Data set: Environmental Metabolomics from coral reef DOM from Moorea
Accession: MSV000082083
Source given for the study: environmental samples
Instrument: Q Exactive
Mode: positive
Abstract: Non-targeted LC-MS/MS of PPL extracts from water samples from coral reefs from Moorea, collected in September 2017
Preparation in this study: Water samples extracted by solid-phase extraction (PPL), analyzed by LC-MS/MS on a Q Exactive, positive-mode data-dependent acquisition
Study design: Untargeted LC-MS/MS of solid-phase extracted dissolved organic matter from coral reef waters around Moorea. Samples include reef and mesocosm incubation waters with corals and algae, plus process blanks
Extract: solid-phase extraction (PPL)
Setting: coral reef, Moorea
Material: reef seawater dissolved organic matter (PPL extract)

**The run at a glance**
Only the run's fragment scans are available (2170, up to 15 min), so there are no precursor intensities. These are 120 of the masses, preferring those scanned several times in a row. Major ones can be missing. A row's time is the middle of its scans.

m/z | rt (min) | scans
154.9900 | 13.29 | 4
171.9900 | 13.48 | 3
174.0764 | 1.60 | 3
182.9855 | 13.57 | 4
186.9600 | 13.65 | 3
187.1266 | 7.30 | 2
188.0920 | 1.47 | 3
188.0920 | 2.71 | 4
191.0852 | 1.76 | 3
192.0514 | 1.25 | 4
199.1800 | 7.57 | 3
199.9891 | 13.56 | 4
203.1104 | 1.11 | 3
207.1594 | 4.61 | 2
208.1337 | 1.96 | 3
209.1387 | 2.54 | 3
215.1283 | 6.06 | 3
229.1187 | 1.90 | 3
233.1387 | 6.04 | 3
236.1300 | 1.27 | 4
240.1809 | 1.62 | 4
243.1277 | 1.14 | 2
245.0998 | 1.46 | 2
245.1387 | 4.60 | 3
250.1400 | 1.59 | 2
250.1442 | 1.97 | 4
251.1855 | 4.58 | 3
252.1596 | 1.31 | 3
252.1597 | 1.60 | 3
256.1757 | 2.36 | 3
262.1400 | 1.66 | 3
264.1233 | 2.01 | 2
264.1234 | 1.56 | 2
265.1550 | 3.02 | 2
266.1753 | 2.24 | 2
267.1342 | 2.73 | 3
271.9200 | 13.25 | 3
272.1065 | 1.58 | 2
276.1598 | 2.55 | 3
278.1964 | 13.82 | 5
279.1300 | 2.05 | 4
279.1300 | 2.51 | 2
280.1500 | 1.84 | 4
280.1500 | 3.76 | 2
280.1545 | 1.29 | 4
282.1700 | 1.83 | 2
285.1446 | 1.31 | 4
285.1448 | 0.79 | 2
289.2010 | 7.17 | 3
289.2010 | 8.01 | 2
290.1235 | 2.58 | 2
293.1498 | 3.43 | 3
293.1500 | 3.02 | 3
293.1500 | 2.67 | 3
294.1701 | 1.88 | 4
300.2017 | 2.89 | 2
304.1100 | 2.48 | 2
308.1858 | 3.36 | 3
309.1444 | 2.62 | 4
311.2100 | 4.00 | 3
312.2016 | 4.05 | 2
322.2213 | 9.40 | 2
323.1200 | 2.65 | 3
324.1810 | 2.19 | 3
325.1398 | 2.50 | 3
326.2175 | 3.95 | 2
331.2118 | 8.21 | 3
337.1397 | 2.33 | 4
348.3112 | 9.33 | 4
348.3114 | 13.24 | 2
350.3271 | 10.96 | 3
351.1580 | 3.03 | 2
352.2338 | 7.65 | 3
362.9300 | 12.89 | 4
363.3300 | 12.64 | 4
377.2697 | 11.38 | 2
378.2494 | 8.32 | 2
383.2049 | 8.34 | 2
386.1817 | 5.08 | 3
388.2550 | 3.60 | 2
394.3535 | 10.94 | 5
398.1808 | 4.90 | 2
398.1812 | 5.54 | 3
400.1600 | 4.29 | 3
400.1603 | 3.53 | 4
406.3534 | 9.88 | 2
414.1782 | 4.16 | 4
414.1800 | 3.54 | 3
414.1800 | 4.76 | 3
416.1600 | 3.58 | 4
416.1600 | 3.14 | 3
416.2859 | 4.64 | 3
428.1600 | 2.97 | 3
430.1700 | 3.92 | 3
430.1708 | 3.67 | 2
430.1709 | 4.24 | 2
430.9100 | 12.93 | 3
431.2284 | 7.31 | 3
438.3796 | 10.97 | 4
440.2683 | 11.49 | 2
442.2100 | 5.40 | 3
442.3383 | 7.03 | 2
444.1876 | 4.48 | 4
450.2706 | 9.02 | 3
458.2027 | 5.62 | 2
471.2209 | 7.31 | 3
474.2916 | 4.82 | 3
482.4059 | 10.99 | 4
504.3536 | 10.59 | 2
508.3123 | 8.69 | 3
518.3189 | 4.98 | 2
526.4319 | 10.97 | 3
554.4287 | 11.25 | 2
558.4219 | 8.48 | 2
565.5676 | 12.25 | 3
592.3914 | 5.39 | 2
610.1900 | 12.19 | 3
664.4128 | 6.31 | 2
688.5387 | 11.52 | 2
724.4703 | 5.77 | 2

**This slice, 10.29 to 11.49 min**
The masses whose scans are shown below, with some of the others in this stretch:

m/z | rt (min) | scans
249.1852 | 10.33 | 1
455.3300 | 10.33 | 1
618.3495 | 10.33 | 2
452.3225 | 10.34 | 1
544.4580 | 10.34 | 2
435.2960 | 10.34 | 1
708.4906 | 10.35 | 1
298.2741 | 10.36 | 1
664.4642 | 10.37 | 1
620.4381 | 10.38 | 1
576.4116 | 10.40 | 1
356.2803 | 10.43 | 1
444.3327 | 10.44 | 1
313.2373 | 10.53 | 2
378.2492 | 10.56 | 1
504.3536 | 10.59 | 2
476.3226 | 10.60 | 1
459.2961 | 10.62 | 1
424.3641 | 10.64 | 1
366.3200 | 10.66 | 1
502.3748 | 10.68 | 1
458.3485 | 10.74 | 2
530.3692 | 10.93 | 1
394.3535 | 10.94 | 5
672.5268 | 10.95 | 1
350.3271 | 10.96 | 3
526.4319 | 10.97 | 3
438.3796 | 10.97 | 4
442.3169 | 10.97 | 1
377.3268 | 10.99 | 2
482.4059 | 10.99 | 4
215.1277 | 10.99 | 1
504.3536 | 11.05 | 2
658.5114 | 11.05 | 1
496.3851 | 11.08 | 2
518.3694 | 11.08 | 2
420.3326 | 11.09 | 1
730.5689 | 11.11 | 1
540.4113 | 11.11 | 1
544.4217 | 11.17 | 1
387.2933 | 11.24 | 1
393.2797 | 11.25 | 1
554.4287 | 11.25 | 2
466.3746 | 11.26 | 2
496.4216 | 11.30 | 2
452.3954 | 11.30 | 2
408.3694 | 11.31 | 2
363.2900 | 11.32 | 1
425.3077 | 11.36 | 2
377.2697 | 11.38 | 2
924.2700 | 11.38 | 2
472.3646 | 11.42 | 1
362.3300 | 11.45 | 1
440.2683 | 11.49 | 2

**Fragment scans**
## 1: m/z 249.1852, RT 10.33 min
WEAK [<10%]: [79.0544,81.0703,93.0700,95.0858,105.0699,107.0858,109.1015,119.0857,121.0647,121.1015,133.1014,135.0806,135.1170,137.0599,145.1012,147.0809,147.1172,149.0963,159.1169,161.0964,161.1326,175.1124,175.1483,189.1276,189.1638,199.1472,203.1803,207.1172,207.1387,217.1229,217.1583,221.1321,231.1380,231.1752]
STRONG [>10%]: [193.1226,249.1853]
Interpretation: Composition C16H25O2+; not identified further.
Peak formulas, by exact mass: 249.1853 = C16H25O2+ (precursor); 217.1583 = C15H21O+ (loss of CH4O); 207.1387 = C13H19O2+ (loss of C3H6); 193.1226 = C12H17O2+ (loss of C4H8); 189.1638 = C14H21+ (loss of C2H4O2); 189.1276 = C13H17O+ (loss of C3H8O); 175.1124 = C12H15O+ (loss of C4H10O); 161.0964 = C11H13O+ (loss of C5H12O); 147.1172 = C11H15+ (loss of C5H10O2); 147.0809 = C10H11O+ (loss of C6H14O); 137.0599 = C8H9O2+ (loss of C8H16); 133.1014 = C10H13+ (loss of C6H12O2); 119.0857 = C9H11+ (loss of C7H14O2); 109.1015 = C8H13+ (loss of C8H12O2); 107.0858 = C8H11+ (loss of C8H14O2); 95.0858 = C7H11+ (loss of C9H14O2); 81.0703 = C6H9+ (loss of C10H16O2)

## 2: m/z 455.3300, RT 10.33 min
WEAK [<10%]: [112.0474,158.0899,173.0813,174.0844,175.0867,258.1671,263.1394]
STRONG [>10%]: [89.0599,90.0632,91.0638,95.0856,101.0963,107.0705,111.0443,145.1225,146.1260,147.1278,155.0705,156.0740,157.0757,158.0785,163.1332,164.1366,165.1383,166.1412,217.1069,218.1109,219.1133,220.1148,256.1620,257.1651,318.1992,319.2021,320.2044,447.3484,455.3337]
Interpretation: Fragments with one fitting formula: 173.0813 C8H13O4+, 165.1383 C10H17N2+, 163.1332 C8H19O3+, 155.0705 C8H11O3+, 145.1225 C8H17O2+, 111.0443 C6H7O2+, 107.0705 C4H11O3+, 101.0963 C6H13O+, 95.0856 C7H11+, 89.0599 C4H9O2+. No formula scored well. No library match.

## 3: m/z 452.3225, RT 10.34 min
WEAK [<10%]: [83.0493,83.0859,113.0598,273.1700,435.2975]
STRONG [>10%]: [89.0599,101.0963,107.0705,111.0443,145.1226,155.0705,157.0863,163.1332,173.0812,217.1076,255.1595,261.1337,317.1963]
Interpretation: Likely Bis[2-(2-butoxyethoxy)ethyl] hexandioate, CCCCOCCOCCOC(=O)CCCCC(=O)OCCOCCOCCCC (C22H42O8, [M+NH4]+).
Chance of each structure for C22H42O8 [M+NH4]+: Bis[2-(2-butoxyethoxy)ethyl] hexandioate, CCCCOCCOCCOC(=O)CCCCC(=O)OCCOCCOCCCC, p=71%; bis[2-(2-butoxyethoxy)ethyl] 2-propylpropanedioate, CCCCOCCOCCOC(=O)C(CCC)C(=O)OCCOCCOCCCC, p=3%; none of these, p=26%
Peak formulas, by exact mass: 217.1076 = C10H17O5+; 173.0812 = C8H13O4+; 163.1332 = C8H19O3+ (*OCCOCCOCCCC); 157.0863 = C8H13O3+; 155.0705 = C8H11O3+; 145.1226 = C8H17O2+ (*CCOCCOCCCC); 111.0443 = C6H7O2+; 107.0705 = C4H11O3+; 101.0963 = C6H13O+ (*CCOCCCC); 89.0599 = C4H9O2+

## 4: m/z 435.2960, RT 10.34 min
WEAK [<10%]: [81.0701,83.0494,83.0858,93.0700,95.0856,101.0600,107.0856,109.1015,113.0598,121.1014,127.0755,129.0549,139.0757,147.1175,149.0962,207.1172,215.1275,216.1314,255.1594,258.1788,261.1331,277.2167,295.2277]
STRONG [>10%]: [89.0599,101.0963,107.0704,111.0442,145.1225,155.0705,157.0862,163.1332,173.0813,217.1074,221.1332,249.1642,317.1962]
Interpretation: Elutes with scan 3, and together they fit one molecule, C22H42O8, as [M+NH4]+ there and [M+H]+ here. [M+H]+ of C22H42O8. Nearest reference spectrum Bis[2-(2-butoxyethoxy)ethyl] hexandioate, CCCCOCCOCCOC(=O)CCCCC(=O)OCCOCCOCCCC; the fit is partial, so an isomer is as likely.
Peak formulas, by exact mass: 317.1962 = C16H29O6+ (loss of C6H14O2); 261.1331 = C12H21O6+ (loss of C10H22O2); 217.1074 = C10H17O5+; 173.0813 = C8H13O4+; 163.1332 = C8H19O3+; 157.0862 = C8H13O3+; 155.0705 = C8H11O3+; 145.1225 = C8H17O2+; 139.0757 = C8H11O2+; 129.0549 = C6H9O3+; 127.0755 = C7H11O2+; 113.0598 = C6H9O2+; 111.0442 = C6H7O2+; 107.0704 = C4H11O3+; 101.0963 = C6H13O+; 89.0599 = C4H9O2+; 83.0858 = C6H11+; 83.0494 = C5H7O+

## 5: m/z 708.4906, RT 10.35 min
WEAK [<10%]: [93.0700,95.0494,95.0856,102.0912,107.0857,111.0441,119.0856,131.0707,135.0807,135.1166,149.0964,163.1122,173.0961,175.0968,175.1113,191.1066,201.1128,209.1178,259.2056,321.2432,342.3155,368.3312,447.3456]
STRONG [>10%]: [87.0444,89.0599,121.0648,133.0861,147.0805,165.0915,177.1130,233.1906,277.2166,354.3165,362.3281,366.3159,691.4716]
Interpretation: Composition C36H70NO12+; not identified further.
Peak formulas, by exact mass: 368.3312 = C26H42N+; 366.3159 = C26H40N+; 362.3281 = C20H44NO4+; 354.3165 = C25H40N+; 321.2432 = C20H33O3+; 277.2166 = C18H29O2+; 233.1906 = C16H25O+; 209.1178 = C12H17O3+; 201.1128 = C10H17O4+; 177.1130 = C8H17O4+; 175.0968 = C8H15O4+; 165.0915 = C10H13O2+; 163.1122 = C11H15O+; 149.0964 = C10H13O+; 147.0805 = C10H11O+; 135.1166 = C10H15+; 135.0807 = C9H11O+; 133.0861 = C6H13O3+; 131.0707 = C6H11O3+; 121.0648 = C8H9O+; 119.0856 = C9H11+; 111.0441 = C6H7O2+; 107.0857 = C8H11+; 95.0856 = C7H11+; 93.0700 = C7H9+; 89.0599 = C4H9O2+; 87.0444 = C4H7O2+

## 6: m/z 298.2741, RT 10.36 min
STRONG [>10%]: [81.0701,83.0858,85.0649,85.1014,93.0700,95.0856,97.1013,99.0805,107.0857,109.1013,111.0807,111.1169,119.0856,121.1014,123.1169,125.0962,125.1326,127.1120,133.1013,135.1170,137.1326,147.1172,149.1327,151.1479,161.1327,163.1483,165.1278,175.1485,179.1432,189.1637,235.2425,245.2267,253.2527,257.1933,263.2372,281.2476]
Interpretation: Composition C18H36NO2+; not identified further. Likely class: Fatty Acyls.
Peak formulas, by exact mass: 281.2476 = C18H33O2+ (loss of NH3); 263.2372 = C18H31O+ (loss of H2O + NH3); 253.2527 = C17H33O+ (loss of CH3NO); 245.2267 = C18H29+ (loss of 2 H2O + NH3); 235.2425 = C17H31+ (loss of CH5NO2); 163.1483 = C12H19+; 161.1327 = C12H17+; 151.1479 = C11H19+ (loss of C7H17NO2); 149.1327 = C11H17+; 147.1172 = C11H15+; 137.1326 = C10H17+ (loss of C8H19NO2); 135.1170 = C10H15+; 133.1013 = C10H13+; 127.1120 = C8H15O+ (loss of C10H21NO); 125.1326 = C9H17+ (loss of C9H19NO2); 125.0962 = C8H13O+ (loss of C10H23NO); 123.1169 = C9H15+ (loss of C9H21NO2); 121.1014 = C9H13+; 119.0856 = C9H11+; 111.1169 = C8H15+ (loss of C10H21NO2); 111.0807 = C7H11O+ (loss of C11H25NO); 109.1013 = C8H13+ (loss of C10H23NO2); 107.0857 = C8H11+; 99.0805 = C6H11O+ (loss of C12H25NO); 97.1013 = C7H13+; 95.0856 = C7H11+; 93.0700 = C7H9+; 85.1014 = C6H13+; 85.0649 = C5H9O+; 83.0858 = C6H11+; 81.0701 = C6H9+

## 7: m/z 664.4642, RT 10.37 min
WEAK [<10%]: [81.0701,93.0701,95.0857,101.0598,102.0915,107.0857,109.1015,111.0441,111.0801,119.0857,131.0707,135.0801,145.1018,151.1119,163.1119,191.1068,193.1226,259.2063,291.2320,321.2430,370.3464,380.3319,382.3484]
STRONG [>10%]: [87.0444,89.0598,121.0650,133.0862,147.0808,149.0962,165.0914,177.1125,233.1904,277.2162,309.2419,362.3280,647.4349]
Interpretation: Composition C34H66NO11+; not identified further.
Peak formulas, by exact mass: 362.3280 = C20H44NO4+; 321.2430 = C20H33O3+; 309.2419 = C19H33O3+; 277.2162 = C18H29O2+; 259.2063 = C18H27O+; 233.1904 = C16H25O+; 191.1068 = C12H15O2+; 177.1125 = C8H17O4+; 165.0914 = C10H13O2+; 163.1119 = C11H15O+; 151.1119 = C10H15O+; 149.0962 = C10H13O+; 147.0808 = C10H11O+; 145.1018 = C11H13+; 135.0801 = C9H11O+; 133.0862 = C6H13O3+; 131.0707 = C6H11O3+; 121.0650 = C8H9O+; 119.0857 = C9H11+; 111.0441 = C6H7O2+; 109.1015 = C8H13+; 107.0857 = C8H11+; 101.0598 = C5H9O2+; 95.0857 = C7H11+; 93.0701 = C7H9+; 89.0598 = C4H9O2+; 87.0444 = C4H7O2+

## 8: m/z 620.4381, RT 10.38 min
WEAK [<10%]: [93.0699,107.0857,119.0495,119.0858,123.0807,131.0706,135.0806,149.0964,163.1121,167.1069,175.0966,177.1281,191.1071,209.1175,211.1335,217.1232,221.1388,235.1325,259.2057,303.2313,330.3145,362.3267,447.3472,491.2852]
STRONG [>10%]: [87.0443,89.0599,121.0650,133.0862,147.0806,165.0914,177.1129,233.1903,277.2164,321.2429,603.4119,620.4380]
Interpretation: Level 3: related to the [M+NH4]+ ion of Nonoxynol-9, CCCCCCCCCc1ccc(OCCOCCOCCOCCOCCOCCOCCOCCOCCO)cc1, with -CH2 (-14.0157 Da). Formula C32H58O10, [M+NH4]+. Most simply one CH2 fewer (demethylated form or lower homolog), position undetermined. Treat the relationship as a lead only.
Peak formulas, by exact mass: 620.4380 = C32H62NO10+ (precursor); 603.4119 = C32H59O10+ (loss of NH3); 491.2852 = C24H43O10+ (loss of C8H19N); 321.2429 = C20H33O3+; 277.2164 = C18H29O2+; 259.2057 = C18H27O+; 233.1903 = C16H25O+; 221.1388 = C10H21O5+; 211.1335 = C12H19O3+; 209.1175 = C12H17O3+; 191.1071 = C12H15O2+; 177.1129 = C8H17O4+; 175.0966 = C8H15O4+; 165.0914 = C10H13O2+; 163.1121 = C11H15O+; 149.0964 = C10H13O+; 147.0806 = C10H11O+; 135.0806 = C9H11O+; 133.0862 = C6H13O3+; 131.0706 = C6H11O3+; 121.0650 = C8H9O+; 119.0858 = C9H11+; 119.0495 = C8H7O+; 93.0699 = C7H9+; 89.0599 = C4H9O2+; 87.0443 = C4H7O2+

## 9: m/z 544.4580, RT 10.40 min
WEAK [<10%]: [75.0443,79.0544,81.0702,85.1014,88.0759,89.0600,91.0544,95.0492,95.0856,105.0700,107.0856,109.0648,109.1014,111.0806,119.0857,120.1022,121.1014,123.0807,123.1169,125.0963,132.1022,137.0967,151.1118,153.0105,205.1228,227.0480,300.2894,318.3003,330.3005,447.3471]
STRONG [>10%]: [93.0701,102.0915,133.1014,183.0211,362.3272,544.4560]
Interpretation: Best ion formula, uncertain: C31H62NO6+.
Peak formulas, by exact mass: 544.4560 = C31H62NO6+ (precursor); 362.3272 = C20H44NO4+ (loss of C11H18O2); 318.3003 = C18H40NO3+; 300.2894 = C18H38NO2+; 205.1228 = C13H17O2+; 151.1118 = C10H15O+; 133.1014 = C10H13+; 132.1022 = C6H14NO2+; 125.0963 = C8H13O+; 123.1169 = C9H15+; 120.1022 = C5H14NO2+; 119.0857 = C9H11+; 109.1014 = C8H13+; 107.0856 = C8H11+; 105.0700 = C8H9+; 102.0915 = C5H12NO+; 95.0856 = C7H11+; 95.0492 = C6H7O+; 93.0701 = C7H9+; 91.0544 = C7H7+; 88.0759 = C4H10NO+; 85.1014 = C6H13+; 81.0702 = C6H9+; 75.0443 = C3H7O2+

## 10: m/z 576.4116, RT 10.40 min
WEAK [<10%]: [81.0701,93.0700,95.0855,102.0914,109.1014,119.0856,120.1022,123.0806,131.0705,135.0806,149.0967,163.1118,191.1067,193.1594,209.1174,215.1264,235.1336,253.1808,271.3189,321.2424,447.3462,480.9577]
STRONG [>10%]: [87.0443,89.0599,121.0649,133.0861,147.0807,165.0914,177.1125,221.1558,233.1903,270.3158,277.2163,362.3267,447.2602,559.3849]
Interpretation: Composition C30H58NO9+; not identified further.
Peak formulas, by exact mass: 559.3849 = C30H55O9+ (loss of NH3); 447.3462 = C28H47O4+; 447.2602 = C22H39O9+ (loss of C8H19N); 362.3267 = C20H44NO4+; 277.2163 = C18H29O2+; 270.3158 = C18H40N+; 253.1808 = C15H25O3+; 235.1336 = C14H19O3+; 233.1903 = C16H25O+; 209.1174 = C12H17O3+; 193.1594 = C13H21O+; 191.1067 = C12H15O2+; 177.1125 = C8H17O4+; 165.0914 = C10H13O2+; 149.0967 = C10H13O+; 147.0807 = C10H11O+; 135.0806 = C9H11O+; 133.0861 = C6H13O3+; 131.0705 = C6H11O3+; 123.0806 = C8H11O+; 121.0649 = C8H9O+; 119.0856 = C9H11+; 109.1014 = C8H13+; 95.0855 = C7H11+; 93.0700 = C7H9+; 89.0599 = C4H9O2+; 87.0443 = C4H7O2+; 81.0701 = C6H9+

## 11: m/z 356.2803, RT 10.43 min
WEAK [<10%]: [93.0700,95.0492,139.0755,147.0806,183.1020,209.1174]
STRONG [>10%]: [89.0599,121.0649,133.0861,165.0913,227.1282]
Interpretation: Composition C20H38NO4+; not identified further. Likely class: Benzene and substituted derivatives.
Peak formulas, by exact mass: 227.1282 = C12H19O4+ (loss of C8H19N); 165.0913 = C10H13O2+; 139.0755 = C8H11O2+; 121.0649 = C8H9O+; 93.0700 = C7H9+

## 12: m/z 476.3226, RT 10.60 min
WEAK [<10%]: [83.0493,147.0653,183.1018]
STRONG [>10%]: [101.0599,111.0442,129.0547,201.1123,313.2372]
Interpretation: Tentatively 9-[6-(8-carboxyoctoxy)-6-oxohexanoyl]oxynonanoic acid, O=C(O)CCCCCCCCOC(=O)CCCCC(=O)OCCCCCCCCC(=O)O or a related isomer (C24H42O8, [M+NH4]+).
Peak formulas, by exact mass: 313.2372 = C18H33O4+ (loss of C6H13NO4); 201.1123 = C10H17O4+; 147.0653 = C6H11O4+; 129.0547 = C6H9O3+; 111.0442 = C6H7O2+; 101.0599 = C5H9O2+

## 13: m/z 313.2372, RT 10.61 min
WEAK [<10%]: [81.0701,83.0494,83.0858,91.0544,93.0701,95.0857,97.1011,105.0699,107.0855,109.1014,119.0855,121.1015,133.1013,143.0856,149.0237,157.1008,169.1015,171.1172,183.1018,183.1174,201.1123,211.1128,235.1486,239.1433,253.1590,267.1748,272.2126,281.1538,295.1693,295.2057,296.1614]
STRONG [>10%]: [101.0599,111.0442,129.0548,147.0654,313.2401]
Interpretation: Fragments with one fitting formula: 147.0654 C6H11O4+, 129.0548 C6H9O3+, 111.0442 C6H7O2+, 109.1014 C8H13+, 107.0855 C8H11+, 101.0599 C5H9O2+, 95.0857 C7H11+, 91.0544 C7H7+, 83.0494 C5H7O+, 81.0701 C6H9+. Formula candidates: C18H33O4+, score 0.34. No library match.

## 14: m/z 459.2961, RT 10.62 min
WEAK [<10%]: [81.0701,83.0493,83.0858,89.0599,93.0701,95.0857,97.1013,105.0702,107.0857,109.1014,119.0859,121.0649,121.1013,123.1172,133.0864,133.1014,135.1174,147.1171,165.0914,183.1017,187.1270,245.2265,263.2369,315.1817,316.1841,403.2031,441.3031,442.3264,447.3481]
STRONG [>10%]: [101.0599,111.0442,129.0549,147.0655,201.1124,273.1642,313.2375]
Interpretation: Comes out with scan 12, and the two masses fit one molecule, C24H42O8, as [M+NH4]+ there and [M+H]+ here. The ion is then C24H43O8+.
Peak formulas, by exact mass: 313.2375 = C18H33O4+ (loss of C6H10O4); 201.1124 = C10H17O4+; 165.0914 = C10H13O2+; 147.0655 = C6H11O4+; 133.1014 = C10H13+; 133.0864 = C6H13O3+; 129.0549 = C6H9O3+; 121.0649 = C8H9O+; 119.0859 = C9H11+; 111.0442 = C6H7O2+; 109.1014 = C8H13+; 107.0857 = C8H11+; 101.0599 = C5H9O2+; 97.1013 = C7H13+; 95.0857 = C7H11+; 93.0701 = C7H9+; 89.0599 = C4H9O2+; 83.0858 = C6H11+; 83.0493 = C5H7O+; 81.0701 = C6H9+

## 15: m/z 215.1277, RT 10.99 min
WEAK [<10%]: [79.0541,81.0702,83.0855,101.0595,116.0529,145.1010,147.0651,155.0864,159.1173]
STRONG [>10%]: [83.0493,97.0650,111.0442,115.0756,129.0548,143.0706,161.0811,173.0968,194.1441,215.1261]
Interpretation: Formula candidates: C11H19O4+, score 0.76. Top candidate: [M+H]+ of C11H18O4. Under C11H19O4+: fragment formulas: 161.0811 C7H13O4+, 143.0706 C7H11O3+, 129.0548 C6H9O3+, 115.0756 C6H11O2+, 111.0442 C6H7O2+, 97.0650 C6H9O+, 83.0493 C5H7O+. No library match.

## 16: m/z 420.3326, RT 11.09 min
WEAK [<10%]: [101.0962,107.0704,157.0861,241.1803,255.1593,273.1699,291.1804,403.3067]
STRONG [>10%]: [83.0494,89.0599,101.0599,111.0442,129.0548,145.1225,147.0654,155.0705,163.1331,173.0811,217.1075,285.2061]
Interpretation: C22H46NO6+; most likely C22H42O6 as [M+NH4]+. No structure assigned.
Chance of each structure for C22H42O6 [M+NH4]+: CCCCCCCCOC(=O)CCCCC(=O)OCCOCCOCCCC (in silico), p=13%; CCCCOCCOCCOC(=O)CCCCC(=O)OCC(CC)CCCC, p=4%; none of these, p=83%
Peak formulas, by exact mass: 217.1075 = C10H17O5+; 173.0811 = C8H13O4+; 163.1331 = C8H19O3+; 157.0861 = C8H13O3+; 155.0705 = C8H11O3+; 147.0654 = C6H11O4+; 145.1225 = C8H17O2+; 129.0548 = C6H9O3+; 111.0442 = C6H7O2+; 107.0704 = C4H11O3+; 101.0962 = C6H13O+; 101.0599 = C5H9O2+; 83.0494 = C5H7O+

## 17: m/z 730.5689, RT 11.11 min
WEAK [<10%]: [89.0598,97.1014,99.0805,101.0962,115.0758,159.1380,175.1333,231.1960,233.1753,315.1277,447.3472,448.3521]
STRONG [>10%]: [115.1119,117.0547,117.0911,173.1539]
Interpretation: C37H80NO12+; most likely C37H76O12 as [M+NH4]+. No structure assigned.
Chance of each structure for C37H76O12 [M+NH4]+: CCCCOCC(C)OCC(C)OCC(C)OCC(C)OCC(C)OCC(C)OCC(C)OCC(C)OCC(C)OCC(C)OCC(C)O, p=38%; CCCCOC(C)COC(C)COC(C)COC(C)COC(C)COC(C)COC(C)COC(C)COC(C)COC(C)COC(C)CO, p=13%; CCCCOCCCOCCCOCCCOCCCOCCCOCCCOCCCOCCCOCCCOCCCOCCCO, p=3%; none of these, p=46%
Peak formulas, by exact mass: 231.1960 = C13H27O3+; 175.1333 = C9H19O3+; 173.1539 = C10H21O2+; 117.0911 = C6H13O2+; 117.0547 = C5H9O3+; 115.1119 = C7H15O+; 101.0962 = C6H13O+; 97.1014 = C7H13+

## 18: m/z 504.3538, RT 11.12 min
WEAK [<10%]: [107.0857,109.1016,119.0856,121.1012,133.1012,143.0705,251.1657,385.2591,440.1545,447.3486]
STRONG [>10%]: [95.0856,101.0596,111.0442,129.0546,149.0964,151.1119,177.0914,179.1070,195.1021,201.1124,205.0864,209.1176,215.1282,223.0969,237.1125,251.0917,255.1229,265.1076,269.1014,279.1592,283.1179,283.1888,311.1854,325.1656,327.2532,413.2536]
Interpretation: C26H50NO8+; most likely C26H46O8 as [M+NH4]+. No structure assigned.
Peak formulas, by exact mass: 385.2591 = C21H37O6+ (loss of C5H13NO2); 327.2532 = C19H35O4+ (loss of C7H15NO4); 265.1076 = C14H17O5+; 255.1229 = C13H19O5+; 251.0917 = C13H15O5+; 237.1125 = C13H17O4+; 223.0969 = C12H15O4+; 215.1282 = C11H19O4+; 209.1176 = C12H17O3+; 205.0864 = C12H13O3+; 201.1124 = C10H17O4+; 195.1021 = C11H15O3+; 179.1070 = C11H15O2+; 177.0914 = C11H13O2+; 151.1119 = C10H15O+; 149.0964 = C10H13O+; 143.0705 = C7H11O3+; 133.1012 = C10H13+; 129.0546 = C6H9O3+; 121.1012 = C9H13+; 119.0856 = C9H11+; 111.0442 = C6H7O2+; 109.1016 = C8H13+; 107.0857 = C8H11+; 101.0596 = C5H9O2+; 95.0856 = C7H11+

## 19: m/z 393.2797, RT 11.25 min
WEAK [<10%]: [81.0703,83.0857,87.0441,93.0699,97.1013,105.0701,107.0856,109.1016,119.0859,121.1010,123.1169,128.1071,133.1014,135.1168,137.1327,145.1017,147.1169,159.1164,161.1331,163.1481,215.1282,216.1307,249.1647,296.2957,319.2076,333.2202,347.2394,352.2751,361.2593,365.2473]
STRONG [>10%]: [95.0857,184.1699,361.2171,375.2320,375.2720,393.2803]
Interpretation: Fragments with one fitting formula: 163.1481 C12H19+, 161.1331 C12H17+, 147.1169 C11H15+, 145.1017 C11H13+, 137.1327 C10H17+, 135.1168 C10H15+, 133.1014 C10H13+, 128.1071 C7H14NO+, 123.1169 C9H15+, 121.1010 C9H13+, 119.0859 C9H11+, 109.1016 C8H13+, 107.0856 C8H11+, 105.0701 C8H9+, 97.1013 C7H13+, 95.0857 C7H11+, 93.0699 C7H9+, 87.0441 C4H7O2+, 83.0857 C6H11+, 81.0703 C6H9+. No formula scored well. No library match.

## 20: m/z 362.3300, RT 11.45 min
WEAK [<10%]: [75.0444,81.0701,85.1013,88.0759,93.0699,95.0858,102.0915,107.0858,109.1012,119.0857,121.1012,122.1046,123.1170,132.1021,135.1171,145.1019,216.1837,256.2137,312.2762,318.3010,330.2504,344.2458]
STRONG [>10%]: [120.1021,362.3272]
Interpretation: Best ion formula, uncertain: C20H44NO4+.
Peak formulas, by exact mass: 362.3272 = C20H44NO4+ (precursor); 318.3010 = C18H40NO3+ (loss of C2H4O); 132.1021 = C6H14NO2+; 120.1021 = C5H14NO2+; 119.0857 = C9H11+; 109.1012 = C8H13+; 102.0915 = C5H12NO+; 95.0858 = C7H11+; 88.0759 = C4H10NO+; 85.1013 = C6H13+; 81.0701 = C6H9+; 75.0444 = C3H7O2+

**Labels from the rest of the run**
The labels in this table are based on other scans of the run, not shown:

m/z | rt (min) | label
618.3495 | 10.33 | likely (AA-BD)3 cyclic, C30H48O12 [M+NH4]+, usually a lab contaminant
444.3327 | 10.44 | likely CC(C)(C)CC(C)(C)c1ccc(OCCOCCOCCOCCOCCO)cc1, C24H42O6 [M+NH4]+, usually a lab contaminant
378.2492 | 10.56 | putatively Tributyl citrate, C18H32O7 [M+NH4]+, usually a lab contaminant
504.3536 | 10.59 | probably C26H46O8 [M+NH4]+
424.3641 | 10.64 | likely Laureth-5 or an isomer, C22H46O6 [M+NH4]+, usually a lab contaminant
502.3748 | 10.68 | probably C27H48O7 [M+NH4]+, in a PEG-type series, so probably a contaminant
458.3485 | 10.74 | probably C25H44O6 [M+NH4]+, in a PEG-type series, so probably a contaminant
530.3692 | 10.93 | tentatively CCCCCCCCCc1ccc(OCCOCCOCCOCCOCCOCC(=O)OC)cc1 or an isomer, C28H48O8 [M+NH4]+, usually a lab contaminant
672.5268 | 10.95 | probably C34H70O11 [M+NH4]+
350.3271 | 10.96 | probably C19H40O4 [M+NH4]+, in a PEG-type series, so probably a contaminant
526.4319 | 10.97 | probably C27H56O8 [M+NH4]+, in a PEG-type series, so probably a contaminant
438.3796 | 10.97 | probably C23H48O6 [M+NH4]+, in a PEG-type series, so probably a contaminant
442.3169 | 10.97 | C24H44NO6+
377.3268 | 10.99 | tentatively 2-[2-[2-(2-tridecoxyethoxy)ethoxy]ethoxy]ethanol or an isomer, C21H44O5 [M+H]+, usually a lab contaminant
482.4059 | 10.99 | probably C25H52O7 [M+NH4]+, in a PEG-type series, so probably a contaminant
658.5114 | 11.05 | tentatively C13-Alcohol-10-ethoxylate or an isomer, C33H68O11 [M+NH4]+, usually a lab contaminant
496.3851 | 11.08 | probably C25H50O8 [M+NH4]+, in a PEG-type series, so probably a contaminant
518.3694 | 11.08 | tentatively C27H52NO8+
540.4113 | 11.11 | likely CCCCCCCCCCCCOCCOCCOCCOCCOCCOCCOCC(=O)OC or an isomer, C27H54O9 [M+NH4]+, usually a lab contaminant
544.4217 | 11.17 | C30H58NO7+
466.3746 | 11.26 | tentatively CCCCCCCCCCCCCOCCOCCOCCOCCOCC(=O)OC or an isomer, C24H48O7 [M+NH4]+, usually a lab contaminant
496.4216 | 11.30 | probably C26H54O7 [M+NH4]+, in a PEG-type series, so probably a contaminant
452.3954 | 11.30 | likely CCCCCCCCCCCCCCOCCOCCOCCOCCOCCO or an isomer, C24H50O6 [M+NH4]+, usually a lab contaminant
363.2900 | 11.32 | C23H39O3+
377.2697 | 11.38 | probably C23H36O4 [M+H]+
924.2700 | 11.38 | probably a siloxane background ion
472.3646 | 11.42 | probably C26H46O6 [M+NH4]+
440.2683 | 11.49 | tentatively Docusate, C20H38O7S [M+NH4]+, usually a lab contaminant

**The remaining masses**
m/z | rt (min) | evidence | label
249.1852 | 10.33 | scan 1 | C16H25O2+
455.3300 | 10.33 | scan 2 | no label
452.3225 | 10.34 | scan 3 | likely Bis[2-(2-butoxyethoxy)ethyl] hexandioate, C22H42O8 [M+NH4]+, usually a lab contaminant
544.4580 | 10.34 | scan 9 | tentatively C31H62NO6+
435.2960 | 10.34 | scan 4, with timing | probably [M+H]+ of the molecule that gives 452.3225 (likely Bis[2-(2-butoxyethoxy)ethyl] hexandioate), usually a lab contaminant
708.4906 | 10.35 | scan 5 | C36H70NO12+
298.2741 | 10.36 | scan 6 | C18H36NO2+
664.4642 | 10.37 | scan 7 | C34H66NO11+
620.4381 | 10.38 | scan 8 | probably C32H58O10 [M+NH4]+
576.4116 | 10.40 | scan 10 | C30H58NO9+
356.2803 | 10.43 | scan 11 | C20H38NO4+
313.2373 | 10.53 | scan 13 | no label
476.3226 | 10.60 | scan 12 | tentatively 9-[6-(8-carboxyoctoxy)-6-oxohexanoyl]oxynonanoic acid or an isomer, C24H42O8 [M+NH4]+, usually a lab contaminant
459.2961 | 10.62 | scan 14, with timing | probably [M+H]+ of the molecule that gives 476.3226 (C24H42O8), usually a lab contaminant
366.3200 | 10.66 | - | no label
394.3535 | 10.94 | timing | probably [M+NH4]+ of the molecule that gives 377.3268 (C21H44O5), usually a lab contaminant
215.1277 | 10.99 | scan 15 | no label
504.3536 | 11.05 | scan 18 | probably C26H46O8 [M+NH4]+
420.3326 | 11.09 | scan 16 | probably C22H42O6 [M+NH4]+
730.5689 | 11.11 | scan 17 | probably C37H76O12 [M+NH4]+
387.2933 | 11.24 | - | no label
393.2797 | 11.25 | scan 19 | no label
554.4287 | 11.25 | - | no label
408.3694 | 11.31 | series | probably an ethoxylated polymer, one of a series 44.026 Da apart in neutral mass
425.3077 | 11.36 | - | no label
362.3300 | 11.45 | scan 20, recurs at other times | tentatively C20H44NO4+ (perhaps background, or a peak's tail)

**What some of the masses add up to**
- At 10.34 min, 2 masses probably come from one molecule, likely Bis[2-(2-butoxyethoxy)ethyl] hexandioate (C22H42O8), usually a lab contaminant: 452.3225 [M+NH4]+ and 435.2960 [M+H]+.
- At 10.60 min, 2 masses probably come from one molecule, tentatively 9-[6-(8-carboxyoctoxy)-6-oxohexanoyl]oxynonanoic acid or an isomer (C24H42O8), usually a lab contaminant: 476.3226 [M+NH4]+ and 459.2961 [M+H]+.
- At 10.99 min, 2 masses probably come from one molecule, tentatively 2-[2-[2-(2-tridecoxyethoxy)ethoxy]ethoxy]ethanol or an isomer (C21H44O5), usually a lab contaminant: 377.3268 [M+H]+ and 394.3535 [M+NH4]+.